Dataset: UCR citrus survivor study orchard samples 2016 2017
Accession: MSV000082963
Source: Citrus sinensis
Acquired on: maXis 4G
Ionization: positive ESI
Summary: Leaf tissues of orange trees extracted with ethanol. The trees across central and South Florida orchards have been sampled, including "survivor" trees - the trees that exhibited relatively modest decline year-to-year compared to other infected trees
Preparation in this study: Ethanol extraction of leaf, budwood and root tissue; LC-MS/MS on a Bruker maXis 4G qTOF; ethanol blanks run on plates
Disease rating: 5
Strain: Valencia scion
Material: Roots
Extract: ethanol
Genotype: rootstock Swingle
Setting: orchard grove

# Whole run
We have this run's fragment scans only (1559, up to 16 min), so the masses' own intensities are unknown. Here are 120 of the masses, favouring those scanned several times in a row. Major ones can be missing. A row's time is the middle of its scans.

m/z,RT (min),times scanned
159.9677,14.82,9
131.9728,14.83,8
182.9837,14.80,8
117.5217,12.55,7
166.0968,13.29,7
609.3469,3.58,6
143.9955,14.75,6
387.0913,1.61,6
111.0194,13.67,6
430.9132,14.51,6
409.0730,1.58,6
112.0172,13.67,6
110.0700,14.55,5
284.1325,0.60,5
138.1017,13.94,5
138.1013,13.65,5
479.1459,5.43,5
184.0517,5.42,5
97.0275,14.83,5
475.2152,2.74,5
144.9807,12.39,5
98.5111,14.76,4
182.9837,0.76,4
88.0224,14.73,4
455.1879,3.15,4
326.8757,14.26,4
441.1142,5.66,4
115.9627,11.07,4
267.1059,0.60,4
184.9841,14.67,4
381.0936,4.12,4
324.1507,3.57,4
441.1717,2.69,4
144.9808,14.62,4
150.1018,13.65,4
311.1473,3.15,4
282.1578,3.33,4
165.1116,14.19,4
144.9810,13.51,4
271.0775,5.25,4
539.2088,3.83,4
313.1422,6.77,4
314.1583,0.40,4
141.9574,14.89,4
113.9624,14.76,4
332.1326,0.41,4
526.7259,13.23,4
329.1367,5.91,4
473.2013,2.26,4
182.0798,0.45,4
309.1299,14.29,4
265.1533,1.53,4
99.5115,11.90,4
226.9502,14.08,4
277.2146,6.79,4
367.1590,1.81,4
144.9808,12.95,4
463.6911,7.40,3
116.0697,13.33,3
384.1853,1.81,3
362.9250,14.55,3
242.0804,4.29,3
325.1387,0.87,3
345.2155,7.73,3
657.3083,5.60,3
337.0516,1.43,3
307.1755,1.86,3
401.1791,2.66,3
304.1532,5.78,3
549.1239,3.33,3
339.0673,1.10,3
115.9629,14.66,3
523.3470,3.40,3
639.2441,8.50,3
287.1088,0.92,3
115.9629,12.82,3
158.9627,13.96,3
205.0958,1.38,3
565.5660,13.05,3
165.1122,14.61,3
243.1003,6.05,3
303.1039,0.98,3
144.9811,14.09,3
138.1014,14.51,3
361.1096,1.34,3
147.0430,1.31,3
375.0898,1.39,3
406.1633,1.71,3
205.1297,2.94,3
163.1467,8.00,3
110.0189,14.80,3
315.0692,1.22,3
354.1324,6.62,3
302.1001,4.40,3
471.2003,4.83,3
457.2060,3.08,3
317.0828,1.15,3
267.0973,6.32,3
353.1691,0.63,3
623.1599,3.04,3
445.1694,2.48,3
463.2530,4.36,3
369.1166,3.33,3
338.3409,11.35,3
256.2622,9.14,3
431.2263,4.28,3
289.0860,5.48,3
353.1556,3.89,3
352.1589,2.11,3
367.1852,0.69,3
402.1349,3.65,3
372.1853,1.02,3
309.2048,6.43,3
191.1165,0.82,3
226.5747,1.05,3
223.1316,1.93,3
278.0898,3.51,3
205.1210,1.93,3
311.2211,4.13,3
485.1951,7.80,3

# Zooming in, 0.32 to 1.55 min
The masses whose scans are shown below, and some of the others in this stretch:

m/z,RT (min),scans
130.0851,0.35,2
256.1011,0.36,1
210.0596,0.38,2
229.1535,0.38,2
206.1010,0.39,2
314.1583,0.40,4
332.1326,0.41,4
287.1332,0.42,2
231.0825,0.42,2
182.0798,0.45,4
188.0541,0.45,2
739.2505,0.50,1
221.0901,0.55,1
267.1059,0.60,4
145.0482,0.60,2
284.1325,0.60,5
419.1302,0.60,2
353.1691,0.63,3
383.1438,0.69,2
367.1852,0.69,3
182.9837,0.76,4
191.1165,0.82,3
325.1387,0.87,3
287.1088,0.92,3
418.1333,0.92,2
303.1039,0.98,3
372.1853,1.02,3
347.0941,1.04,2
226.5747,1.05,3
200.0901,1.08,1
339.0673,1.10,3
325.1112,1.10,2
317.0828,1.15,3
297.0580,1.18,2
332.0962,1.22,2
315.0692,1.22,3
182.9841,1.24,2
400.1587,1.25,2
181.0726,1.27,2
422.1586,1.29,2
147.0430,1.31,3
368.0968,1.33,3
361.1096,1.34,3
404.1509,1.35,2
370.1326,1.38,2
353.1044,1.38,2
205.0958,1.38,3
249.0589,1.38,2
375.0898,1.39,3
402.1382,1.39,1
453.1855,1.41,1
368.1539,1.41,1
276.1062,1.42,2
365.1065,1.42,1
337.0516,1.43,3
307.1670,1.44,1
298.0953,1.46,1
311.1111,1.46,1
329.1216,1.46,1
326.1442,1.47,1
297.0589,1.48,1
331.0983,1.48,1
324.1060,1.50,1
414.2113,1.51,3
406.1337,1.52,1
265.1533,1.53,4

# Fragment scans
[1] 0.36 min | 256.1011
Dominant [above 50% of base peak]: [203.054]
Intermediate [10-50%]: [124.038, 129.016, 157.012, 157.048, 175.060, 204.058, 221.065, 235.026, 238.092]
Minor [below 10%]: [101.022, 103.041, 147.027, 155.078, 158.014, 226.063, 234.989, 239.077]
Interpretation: The ion is C8H18NO8+. (p = 1.00).
Fragment ions:
  239.077: C8H15O8+ (NH3 lost)
  238.092: C8H16NO7+ (H2O lost)
  221.065: C8H13O7+ (H2O + NH3 lost)
  203.054: C8H11O6+ (2 H2O + NH3 lost)
  175.060: C7H11O5+
  157.048: C7H9O4+
  157.012: C6H5O5+
  147.027: C5H7O5+
  129.016: C5H5O4+
  101.022: C4H5O3+

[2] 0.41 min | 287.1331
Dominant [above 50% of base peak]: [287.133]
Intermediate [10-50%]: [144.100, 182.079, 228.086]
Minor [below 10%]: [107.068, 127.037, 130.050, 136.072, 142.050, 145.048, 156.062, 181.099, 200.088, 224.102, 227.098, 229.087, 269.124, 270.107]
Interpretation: Ion C11H19N4O5+, likely [M+H]+ of C11H18N4O5; structure open. (p = 0.92). Likely class: Carboxylic acids and derivatives.
Structure candidates for C11H18N4O5 [M+H]+, most likely first:
  NC(N)=NCCCC(C(=O)O)N1C(=O)CCC1C(=O)O (8%)
  NC(N)=NCCCC(C(=O)O)N1CC(C(=O)O)CC1=O (8%)
  other (84%)
Fragment ions:
  287.133: precursor
  270.107: C11H16N3O5+ (NH3 lost)
  269.124: C11H17N4O4+ (H2O lost)
  228.086: C10H14NO5+ (CH5N3 lost)
  224.102: C10H14N3O3+ (CH5NO2 lost)
  182.079: C9H12NO3+
  145.048: C6H9O4+
  144.100: C7H14NO2+
  142.050: C6H8NO3+
  130.050: C5H8NO3+
  127.037: C6H7O3+

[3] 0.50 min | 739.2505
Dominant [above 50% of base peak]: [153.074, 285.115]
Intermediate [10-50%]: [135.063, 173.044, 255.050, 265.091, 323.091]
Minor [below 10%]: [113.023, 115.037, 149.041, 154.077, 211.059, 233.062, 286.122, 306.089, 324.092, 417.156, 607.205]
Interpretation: Ion C27H47O23+, likely [M+H]+ of C27H46O23; structure open. (p = 0.90). Likely class: Organooxygen compounds.
Structure candidates for C27H46O23 [M+H]+, most likely first:
  COC1C(C(=O)O)OC(OC2C(OC3COC(OC(CO)C(O)C(O)CO)C(O)C3O)OCC(OC3OCC(O)C(O)C3O)C2O)C(O)C1O (9%)
  COC1C(C(=O)O)OC(OC2C(OC3COC(OC4COC(OC(CO)C(O)C(O)CO)C(O)C4O)C(O)C3O)OCC(O)C2O)C(O)C1O (in silico) (5%)
  other (86%)
Fragment ions:
  607.205: C22H39O19+
  417.156: C15H29O13+
  285.115: C10H21O9+
  265.091: C10H17O8+
  255.050: C11H11O7+
  233.062: C9H13O7+
  211.059: C10H11O5+
  173.044: C7H9O5+
  153.074: C5H13O5+
  135.063: C5H11O4+
  115.037: C5H7O3+
  113.023: C5H5O3+

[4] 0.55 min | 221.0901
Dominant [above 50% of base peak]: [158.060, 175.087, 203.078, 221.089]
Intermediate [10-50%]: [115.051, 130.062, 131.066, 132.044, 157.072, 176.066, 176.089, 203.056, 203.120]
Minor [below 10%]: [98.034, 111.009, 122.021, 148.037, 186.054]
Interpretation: Ion C11H13N2O3+, likely [M+H]+ of C11H12N2O3; structure open. (p = 0.79).
Fragment ions:
  221.089: precursor
  203.078: C11H11N2O2+ (H2O lost)
  186.054: C11H8NO2+ (H2O + NH3 lost)
  175.087: C10H11N2O+ (CH2O2 lost)
  158.060: C10H8NO+ (CH5NO2 lost)
  148.037: C8H6NO2+ (C3H7NO lost)
  132.044: C8H6NO+ (C3H7NO2 lost)
  122.021: C6H4NO2+ (C5H9NO lost)
  115.051: C4H7N2O2+

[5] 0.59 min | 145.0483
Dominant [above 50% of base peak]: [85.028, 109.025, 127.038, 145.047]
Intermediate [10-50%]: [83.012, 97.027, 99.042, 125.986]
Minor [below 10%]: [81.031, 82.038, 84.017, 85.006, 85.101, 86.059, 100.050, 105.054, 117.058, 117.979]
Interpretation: The ion is C6H9O4+. (p = 1.00).
Fragment ions:
  145.047: precursor
  127.038: C6H7O3+ (H2O lost)
  99.042: C5H7O2+ (CH2O2 lost)
  97.027: C5H5O2+ (CH4O2 lost)
  85.028: C4H5O2+ (C2H4O2 lost)
  83.012: C4H3O2+ (C2H6O2 lost)

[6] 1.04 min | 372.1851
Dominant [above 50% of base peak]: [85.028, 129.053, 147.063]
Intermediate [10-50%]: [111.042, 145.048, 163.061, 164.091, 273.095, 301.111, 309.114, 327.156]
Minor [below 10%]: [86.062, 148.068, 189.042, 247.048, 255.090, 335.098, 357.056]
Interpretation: The ion is C14H30NO10+. (p = 0.99). Likely class: Organooxygen compounds.
Fragment ions:
  309.114: C12H21O9+
  301.111: C10H21O10+ (C4H9N lost)
  273.095: C12H17O7+
  164.091: C6H14NO4+
  147.063: C6H11O4+
  145.048: C6H9O4+
  129.053: C6H9O3+
  111.042: C6H7O2+
  85.028: C4H5O2+

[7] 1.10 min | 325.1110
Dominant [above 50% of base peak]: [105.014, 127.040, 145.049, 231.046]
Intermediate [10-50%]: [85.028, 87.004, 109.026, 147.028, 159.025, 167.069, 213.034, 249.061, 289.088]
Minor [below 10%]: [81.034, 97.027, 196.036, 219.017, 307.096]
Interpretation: The ion is C12H21O10+. (p = 1.00).
Fragment ions:
  289.088: C12H17O8+ (2 H2O lost)
  249.061: C9H13O8+ (C3H8O2 lost)
  231.046: C9H11O7+
  167.069: C9H11O3+
  147.028: C5H7O5+
  145.049: C6H9O4+
  127.040: C6H7O3+
  109.026: C6H5O2+
  97.027: C5H5O2+
  85.028: C4H5O2+
  81.034: C5H5O+

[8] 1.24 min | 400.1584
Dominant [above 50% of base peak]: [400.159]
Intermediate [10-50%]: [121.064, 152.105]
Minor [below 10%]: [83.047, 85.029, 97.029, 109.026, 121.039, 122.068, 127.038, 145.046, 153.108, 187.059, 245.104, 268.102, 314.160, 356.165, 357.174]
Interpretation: Ion C18H26NO9+, likely [M+H]+ of C18H25NO9; structure open. (p = 0.96). Likely class: Organooxygen compounds.
Structure candidates for C18H25NO9 [M+H]+, most likely first:
  CNCCc1ccc(OC2OC(COC(=O)CC(=O)O)C(O)C(O)C2O)cc1 (in silico) (22%)
  other (78%)
Fragment ions:
  400.159: precursor
  356.165: C17H26NO7+ (CO2 lost)
  314.160: C15H24NO6+ (C3H2O3 lost)
  187.059: C8H11O5+
  152.105: C9H14NO+
  127.038: C6H7O3+
  121.064: C8H9O+
  97.029: C5H5O2+
  85.029: C4H5O2+

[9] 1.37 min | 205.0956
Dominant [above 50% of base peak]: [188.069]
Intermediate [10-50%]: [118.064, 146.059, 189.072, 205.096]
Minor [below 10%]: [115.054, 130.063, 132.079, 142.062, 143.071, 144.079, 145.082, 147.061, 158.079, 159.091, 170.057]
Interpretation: Putatively Tryptophan (C11H12N2O2, [M+H]+): NC(Cc1c[nH]c2ccccc12)C(=O)O The spectrum does not separate it from O=C(O)CNCc1c[nH]c2ccccc12. Class: Organoheterocyclic compounds / Indoles and derivatives.
Fragment ions:
  205.096: precursor
  188.069: C11H10NO2+ (NH3 lost)
  170.057: C11H8NO+ (H2O + NH3 lost)
  159.091: C10H11N2+ (CH2O2 lost)
  146.059: C9H8NO+ (C2H5NO lost)
  144.079: C10H10N+ (CH3NO2 lost)
  132.079: C9H10N+ (C2H3NO2 lost)
  130.063: C9H8N+ (C2H5NO2 lost)
  118.064: C8H8N+ (C3H5NO2 lost)
  115.054: C9H7+ (C2H6N2O2 lost)

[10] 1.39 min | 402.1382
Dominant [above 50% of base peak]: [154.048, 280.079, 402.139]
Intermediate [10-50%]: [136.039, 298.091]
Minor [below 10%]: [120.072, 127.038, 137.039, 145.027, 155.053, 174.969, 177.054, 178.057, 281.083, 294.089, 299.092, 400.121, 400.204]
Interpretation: Ion C17H24NO10+, likely [M+H]+ of C17H23NO10; structure open. (p = 0.80).
Structure candidates for C17H23NO10 [M+H]+, most likely first:
  CC(C)(OC1OC(COC(=O)c2cc(N)ccc2O)C(O)C(O)C1O)C(=O)O (in silico) (16%)
  CC(CC(=O)O)OC1OC(COC(=O)c2cc(N)ccc2O)C(O)C(O)C1O (in silico) (3%)
  other (81%)
Fragment ions:
  402.139: precursor
  298.091: C13H16NO7+
  280.079: C13H14NO6+
  177.054: C10H9O3+
  154.048: C7H8NO3+
  136.039: C7H6NO2+

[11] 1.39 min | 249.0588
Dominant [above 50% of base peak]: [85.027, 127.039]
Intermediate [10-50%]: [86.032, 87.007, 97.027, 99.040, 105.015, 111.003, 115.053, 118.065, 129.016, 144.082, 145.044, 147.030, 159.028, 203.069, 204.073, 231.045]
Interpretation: Comes out with scan 9, and together they fit one molecule, C11H12N2O2, as [M+H]+ there and [M+2Na-H]+ here. From this scan alone: The ion is C9H13O8+. This scan alone may not settle the call.

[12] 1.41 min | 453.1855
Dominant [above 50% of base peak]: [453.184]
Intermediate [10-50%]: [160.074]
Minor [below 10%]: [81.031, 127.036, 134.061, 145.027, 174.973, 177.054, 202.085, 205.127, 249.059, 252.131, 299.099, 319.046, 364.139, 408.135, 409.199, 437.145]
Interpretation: Ion C21H29N2O9+, likely [M+H]+ of C21H28N2O9; structure open. This scan alone may not settle the call. (p = 0.89).
Structure candidates for C21H28N2O9 [M+H]+, most likely first:
  CN(C)CCc1c[nH]c2ccc(OC3OC(COC(=O)CC(=O)O)C(O)C(O)C3O)cc12 (in silico) (10%)
  CN(C)CCc1c[nH]c2cccc(OC3OC(COC(=O)CC(=O)O)C(O)C(O)C3O)c12 (in silico) (5%)
  other (85%)
Fragment ions:
  453.184: precursor
  364.139: C18H22NO7+ (C3H7NO2 lost)
  249.059: C9H13O8+
  202.085: C12H12NO2+
  177.054: C10H9O3+
  160.074: C10H10NO+
  145.027: C9H5O2+

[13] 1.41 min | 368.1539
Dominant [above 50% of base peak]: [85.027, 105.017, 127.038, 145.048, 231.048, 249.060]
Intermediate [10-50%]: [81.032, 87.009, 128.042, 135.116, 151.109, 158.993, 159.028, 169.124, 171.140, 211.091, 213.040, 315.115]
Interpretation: The ion is C14H26NO10+. (p = 1.00).
Fragment ions:
  249.060: C9H13O8+
  159.028: C6H7O5+
  158.993: C5H3O6+
  151.109: C10H15O+
  145.048: C6H9O4+
  135.116: C10H15+
  127.038: C6H7O3+
  105.017: C3H5O4+
  85.027: C4H5O2+
  81.032: C5H5O+

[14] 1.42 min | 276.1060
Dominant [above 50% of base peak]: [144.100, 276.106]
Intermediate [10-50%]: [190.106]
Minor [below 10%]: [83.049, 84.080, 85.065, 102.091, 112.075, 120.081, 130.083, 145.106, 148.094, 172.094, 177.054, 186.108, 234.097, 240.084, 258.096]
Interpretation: Ion C11H18NO7+, likely [M+H]+ of C11H17NO7; structure open. (p = 0.96). Likely class: Carboxylic acids and derivatives.
Fragment ions:
  276.106: precursor
  258.096: C11H16NO6+ (H2O lost)
  240.084: C11H14NO5+ (2 H2O lost)
  234.097: C9H16NO6+ (C2H2O lost)
  190.106: C8H16NO4+ (C3H2O3 lost)
  177.054: C10H9O3+
  172.094: C8H14NO3+
  144.100: C7H14NO2+
  120.081: C8H10N+
  112.075: C6H10NO+
  102.091: C5H12NO+
  85.065: C5H9O+
  84.080: C5H10N+
  83.049: C5H7O+

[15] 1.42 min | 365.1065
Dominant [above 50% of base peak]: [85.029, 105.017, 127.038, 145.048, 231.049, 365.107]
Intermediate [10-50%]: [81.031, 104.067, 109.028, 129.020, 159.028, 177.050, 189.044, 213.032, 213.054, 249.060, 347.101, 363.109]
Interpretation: The ion is C14H21O11+. (p = 0.98).
Fragment ions:
  365.107: precursor
  249.060: C9H13O8+
  231.049: C9H11O7+
  213.054: C13H9O3+
  159.028: C6H7O5+
  145.048: C6H9O4+
  127.038: C6H7O3+
  109.028: C6H5O2+
  105.017: C3H5O4+
  85.029: C4H5O2+

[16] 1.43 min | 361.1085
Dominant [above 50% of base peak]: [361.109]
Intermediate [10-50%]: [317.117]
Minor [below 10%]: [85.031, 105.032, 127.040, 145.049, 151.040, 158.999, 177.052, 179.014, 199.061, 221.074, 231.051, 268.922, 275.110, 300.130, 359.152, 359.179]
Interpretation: Tentative composition C13H22NaO10+. This ion alone may not settle the call. (p = 0.70).
Fragment ions:
  361.109: precursor
  317.117: C12H22NaO8+ (CO2 lost)
  145.049: C6H9O4+
  127.040: C6H7O3+

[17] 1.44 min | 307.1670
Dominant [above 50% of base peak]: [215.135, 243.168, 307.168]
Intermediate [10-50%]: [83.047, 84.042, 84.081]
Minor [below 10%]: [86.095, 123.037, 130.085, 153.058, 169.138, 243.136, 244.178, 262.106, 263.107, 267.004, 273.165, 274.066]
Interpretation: Small ions: 86.095 C5H12N+, 84.081 C5H10N+. Commonly read as 84.081 (lysine or pipecolate immonium), though other structures fit.

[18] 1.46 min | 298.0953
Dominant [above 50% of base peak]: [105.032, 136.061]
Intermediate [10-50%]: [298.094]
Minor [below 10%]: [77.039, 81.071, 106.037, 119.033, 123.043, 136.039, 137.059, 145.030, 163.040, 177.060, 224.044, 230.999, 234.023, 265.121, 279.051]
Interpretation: [M+H]+ of C11H15N5O3S, probably 5'-methylthioadenosine, CSCC1OC(n2cnc3c(N)ncnc32)C(O)C1O. (p = 0.77).
Structure candidates for C11H15N5O3S [M+H]+, most likely first:
  5'-methylthioadenosine, CSCC1OC(n2cnc3c(N)ncnc32)C(O)C1O (77%)
  other (23%)
Fragment ions:
  298.094: precursor
  137.059: C8H9O2+
  136.061: C5H6N5+ protonated adenine
  136.039: C7H6NO2+
  105.032: C7H5O+

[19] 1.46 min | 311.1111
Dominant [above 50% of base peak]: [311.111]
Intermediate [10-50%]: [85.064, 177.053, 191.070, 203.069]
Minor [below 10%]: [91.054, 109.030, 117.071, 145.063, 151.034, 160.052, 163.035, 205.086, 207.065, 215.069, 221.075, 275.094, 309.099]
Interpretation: Tentative composition C15H19O7+. (p = 0.87).
Structure candidates for C15H18O7 [M+H]+, most likely first:
  COc1cc(C=CC(=O)C2OC(CO)C(O)C2O)ccc1O (14%)
  COc1cc(C=CC(=O)OC(CO)CO)ccc1OC(C)=O (6%)
  COCC12C3C4OC1(CC(C)=O)C2(C(=O)OC)C43C(=O)OC (3%)
  other (77%)
Fragment ions:
  311.111: precursor
  215.069: C13H11O3+
  207.065: C11H11O4+
  205.086: C12H13O3+
  203.069: C12H11O3+
  191.070: C11H11O3+
  177.053: C10H9O3+
  145.063: C10H9O+
  91.054: C7H7+
  85.064: C5H9O+

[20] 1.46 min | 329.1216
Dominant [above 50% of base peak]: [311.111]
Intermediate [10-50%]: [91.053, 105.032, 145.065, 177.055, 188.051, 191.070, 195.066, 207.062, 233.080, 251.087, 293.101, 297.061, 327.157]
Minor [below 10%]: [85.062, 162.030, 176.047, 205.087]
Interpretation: Tentative composition C15H21O8+. (p = 0.68).
Fragment ions:
  311.111: C15H19O7+ (H2O lost)
  293.101: C15H17O6+ (2 H2O lost)
  251.087: C13H15O5+ (C2H6O3 lost)
  233.080: C13H13O4+
  207.062: C11H11O4+
  195.066: C10H11O4+
  191.070: C11H11O3+
  177.055: C10H9O3+
  145.065: C10H9O+
  105.032: C7H5O+
  91.053: C7H7+

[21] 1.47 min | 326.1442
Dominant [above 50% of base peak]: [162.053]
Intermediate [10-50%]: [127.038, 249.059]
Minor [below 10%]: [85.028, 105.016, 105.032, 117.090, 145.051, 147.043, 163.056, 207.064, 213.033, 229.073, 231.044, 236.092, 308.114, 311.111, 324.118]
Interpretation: Tentative composition C12H24NO9+. (p = 0.89).
Fragment ions:
  249.059: C9H13O8+
  207.064: C11H11O4+
  162.053: C9H8NO2+
  127.038: C6H7O3+
  117.090: C6H13O2+
  105.032: C7H5O+
  105.016: C3H5O4+
  85.028: C4H5O2+

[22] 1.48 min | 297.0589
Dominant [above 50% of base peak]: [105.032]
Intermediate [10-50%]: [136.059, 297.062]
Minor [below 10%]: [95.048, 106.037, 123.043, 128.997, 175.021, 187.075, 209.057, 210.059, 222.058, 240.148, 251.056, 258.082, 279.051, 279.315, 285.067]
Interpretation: Tentative composition C13H13O8+. (p = 0.60).
Structure candidates, most likely first:
  2-benzoyloxypropane-1,2,3-tricarboxylic acid, O=C(O)CC(CC(=O)O)(OC(=O)c1ccccc1)C(=O)O as [M+H]+ (4%)
  2-benzoyloxy-3,4,5-trihydroxyhexanedioic acid, O=C(OC(C(=O)O)C(O)C(O)C(O)C(=O)O)c1ccccc1 as [M+H-H2O]+ (4%)
  2-(2-benzoyloxy-2-oxoethyl)-2-hydroxybutanedioic acid, O=C(O)CC(O)(CC(=O)OC(=O)c1ccccc1)C(=O)O as [M+H]+ (4%)
  other (88%)
Fragment ions:
  123.043: C7H7O2+
  105.032: C7H5O+

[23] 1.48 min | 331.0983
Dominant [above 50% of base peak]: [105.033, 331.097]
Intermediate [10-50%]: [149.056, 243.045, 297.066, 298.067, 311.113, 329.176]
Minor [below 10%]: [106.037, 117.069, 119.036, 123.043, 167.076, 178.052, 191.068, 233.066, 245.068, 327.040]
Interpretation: Ion C12H20NaO9+, likely [M+Na]+ of C12H20O9; structure open. This ion alone may not settle the call. (p = 0.83).
Fragment ions:
  331.097: precursor
  243.045: C8H12NaO7+ (C4H8O2 lost)
  233.066: C9H13O7+ (C3H7NaO2 lost)
  149.056: C7H10NaO2+
  123.043: C7H7O2+
  117.069: C9H9+
  105.033: C7H5O+

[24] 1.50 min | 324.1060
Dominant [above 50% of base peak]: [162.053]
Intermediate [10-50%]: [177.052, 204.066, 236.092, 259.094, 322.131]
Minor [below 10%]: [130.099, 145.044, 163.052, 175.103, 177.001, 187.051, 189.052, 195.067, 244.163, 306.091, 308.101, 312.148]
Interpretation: Tentative composition C15H18NO7+. (p = 0.59).
Fragment ions:
  236.092: C12H14NO4+ (C3H4O3 lost)
  204.066: C11H10NO3+
  189.052: C11H9O3+
  177.052: C10H9O3+
  177.001: C5H5O7+
  163.052: C13H7+
  162.053: C9H8NO2+

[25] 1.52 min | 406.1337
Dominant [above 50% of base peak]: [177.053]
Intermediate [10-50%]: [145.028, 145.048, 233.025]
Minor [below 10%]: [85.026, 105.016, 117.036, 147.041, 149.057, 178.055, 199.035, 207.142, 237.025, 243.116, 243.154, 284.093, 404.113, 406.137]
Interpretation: Tentative composition C16H24NO11+. This scan alone may not settle the call. (p = 0.74).
Fragment ions:
  237.025: C7H9O9+
  233.025: C8H9O8+
  177.053: C10H9O3+
  149.057: C9H9O2+
  147.041: C9H7O2+
  145.048: C6H9O4+
  145.028: C9H5O2+
  85.026: C4H5O2+

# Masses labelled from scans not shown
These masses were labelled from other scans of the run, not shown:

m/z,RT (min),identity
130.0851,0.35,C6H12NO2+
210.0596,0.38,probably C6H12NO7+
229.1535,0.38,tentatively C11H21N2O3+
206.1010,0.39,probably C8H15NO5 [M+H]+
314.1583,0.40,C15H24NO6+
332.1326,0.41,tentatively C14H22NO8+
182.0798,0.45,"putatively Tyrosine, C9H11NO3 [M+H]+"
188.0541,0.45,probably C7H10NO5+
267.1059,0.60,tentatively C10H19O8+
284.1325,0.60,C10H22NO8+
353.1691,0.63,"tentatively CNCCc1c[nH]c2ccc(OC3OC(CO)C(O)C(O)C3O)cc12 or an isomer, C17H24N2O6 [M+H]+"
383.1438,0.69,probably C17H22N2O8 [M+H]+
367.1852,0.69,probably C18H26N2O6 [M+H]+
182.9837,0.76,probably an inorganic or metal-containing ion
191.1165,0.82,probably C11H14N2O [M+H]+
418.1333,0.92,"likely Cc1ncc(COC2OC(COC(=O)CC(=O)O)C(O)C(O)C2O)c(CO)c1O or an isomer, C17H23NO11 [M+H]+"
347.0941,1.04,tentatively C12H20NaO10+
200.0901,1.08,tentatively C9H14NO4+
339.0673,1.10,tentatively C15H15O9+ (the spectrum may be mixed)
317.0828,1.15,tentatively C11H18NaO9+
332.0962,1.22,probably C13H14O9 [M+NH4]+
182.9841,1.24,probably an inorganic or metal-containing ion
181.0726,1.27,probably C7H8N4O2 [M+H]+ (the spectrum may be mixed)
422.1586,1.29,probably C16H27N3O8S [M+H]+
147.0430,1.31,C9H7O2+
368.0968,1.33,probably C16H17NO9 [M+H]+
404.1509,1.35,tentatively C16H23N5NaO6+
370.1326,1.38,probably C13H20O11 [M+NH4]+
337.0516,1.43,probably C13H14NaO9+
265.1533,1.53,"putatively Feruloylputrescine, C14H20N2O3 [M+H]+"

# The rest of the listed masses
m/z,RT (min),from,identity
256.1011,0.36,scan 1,C8H18NO8+
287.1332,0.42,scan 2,probably C11H18N4O5 [M+H]+
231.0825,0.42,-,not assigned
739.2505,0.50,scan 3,probably C27H46O23 [M+H]+
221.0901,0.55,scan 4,probably C11H12N2O3 [M+H]+
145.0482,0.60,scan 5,C6H9O4+
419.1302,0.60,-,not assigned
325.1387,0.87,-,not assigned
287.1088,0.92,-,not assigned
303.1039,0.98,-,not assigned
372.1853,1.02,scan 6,C14H30NO10+
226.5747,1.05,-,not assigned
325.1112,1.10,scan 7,C12H21O10+
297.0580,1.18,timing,probably [M+H-H2O]+ of the molecule that gives 332.0962 (C13H14O9)
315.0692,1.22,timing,probably [M+H]+ of the molecule that gives 332.0962 (C13H14O9)
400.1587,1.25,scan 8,probably C18H25NO9 [M+H]+
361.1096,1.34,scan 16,tentatively C13H22NaO10+
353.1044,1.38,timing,probably [M+H]+ of the molecule that gives 370.1326 (C13H20O11)
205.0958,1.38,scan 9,"putatively Tryptophan or an isomer, C11H12N2O2 [M+H]+"
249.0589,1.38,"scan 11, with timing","probably C9H13O8+, though it may just be [M+2Na-H]+ of the molecule that gives 205.0958 (putatively Tryptophan or an isomer)"
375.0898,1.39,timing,probably [M+Na]+ of the molecule that gives 370.1326 (C13H20O11)
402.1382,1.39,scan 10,probably C17H23NO10 [M+H]+
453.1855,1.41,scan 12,probably C21H28N2O9 [M+H]+
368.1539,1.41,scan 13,C14H26NO10+
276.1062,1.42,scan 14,probably C11H17NO7 [M+H]+
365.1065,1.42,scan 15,C14H21O11+
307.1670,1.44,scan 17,not assigned
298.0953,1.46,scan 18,"likely 5'-methylthioadenosine, C11H15N5O3S [M+H]+"
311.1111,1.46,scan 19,tentatively C15H19O7+
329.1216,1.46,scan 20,tentatively C15H21O8+
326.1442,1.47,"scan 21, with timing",probably [M+NH4]+ of the molecule that gives 331.0983 (C12H20O9)
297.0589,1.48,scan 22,tentatively C13H13O8+
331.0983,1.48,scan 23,probably C12H20O9 [M+Na]+
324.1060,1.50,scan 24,tentatively C15H18NO7+
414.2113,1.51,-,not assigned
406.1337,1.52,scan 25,tentatively C16H24NO11+

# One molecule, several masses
- At 1.22 min, 3 masses probably come from one molecule, C13H14O9: 332.0962 [M+NH4]+, 315.0692 [M+H]+ and 297.0580 [M+H-H2O]+.
- At 1.38 min, 3 masses probably come from one molecule, C13H20O11: 370.1326 [M+NH4]+, 353.1044 [M+H]+ and 375.0898 [M+Na]+.
- At 1.48 min, 2 masses probably come from one molecule, C12H20O9: 331.0983 [M+Na]+ and 326.1442 [M+NH4]+.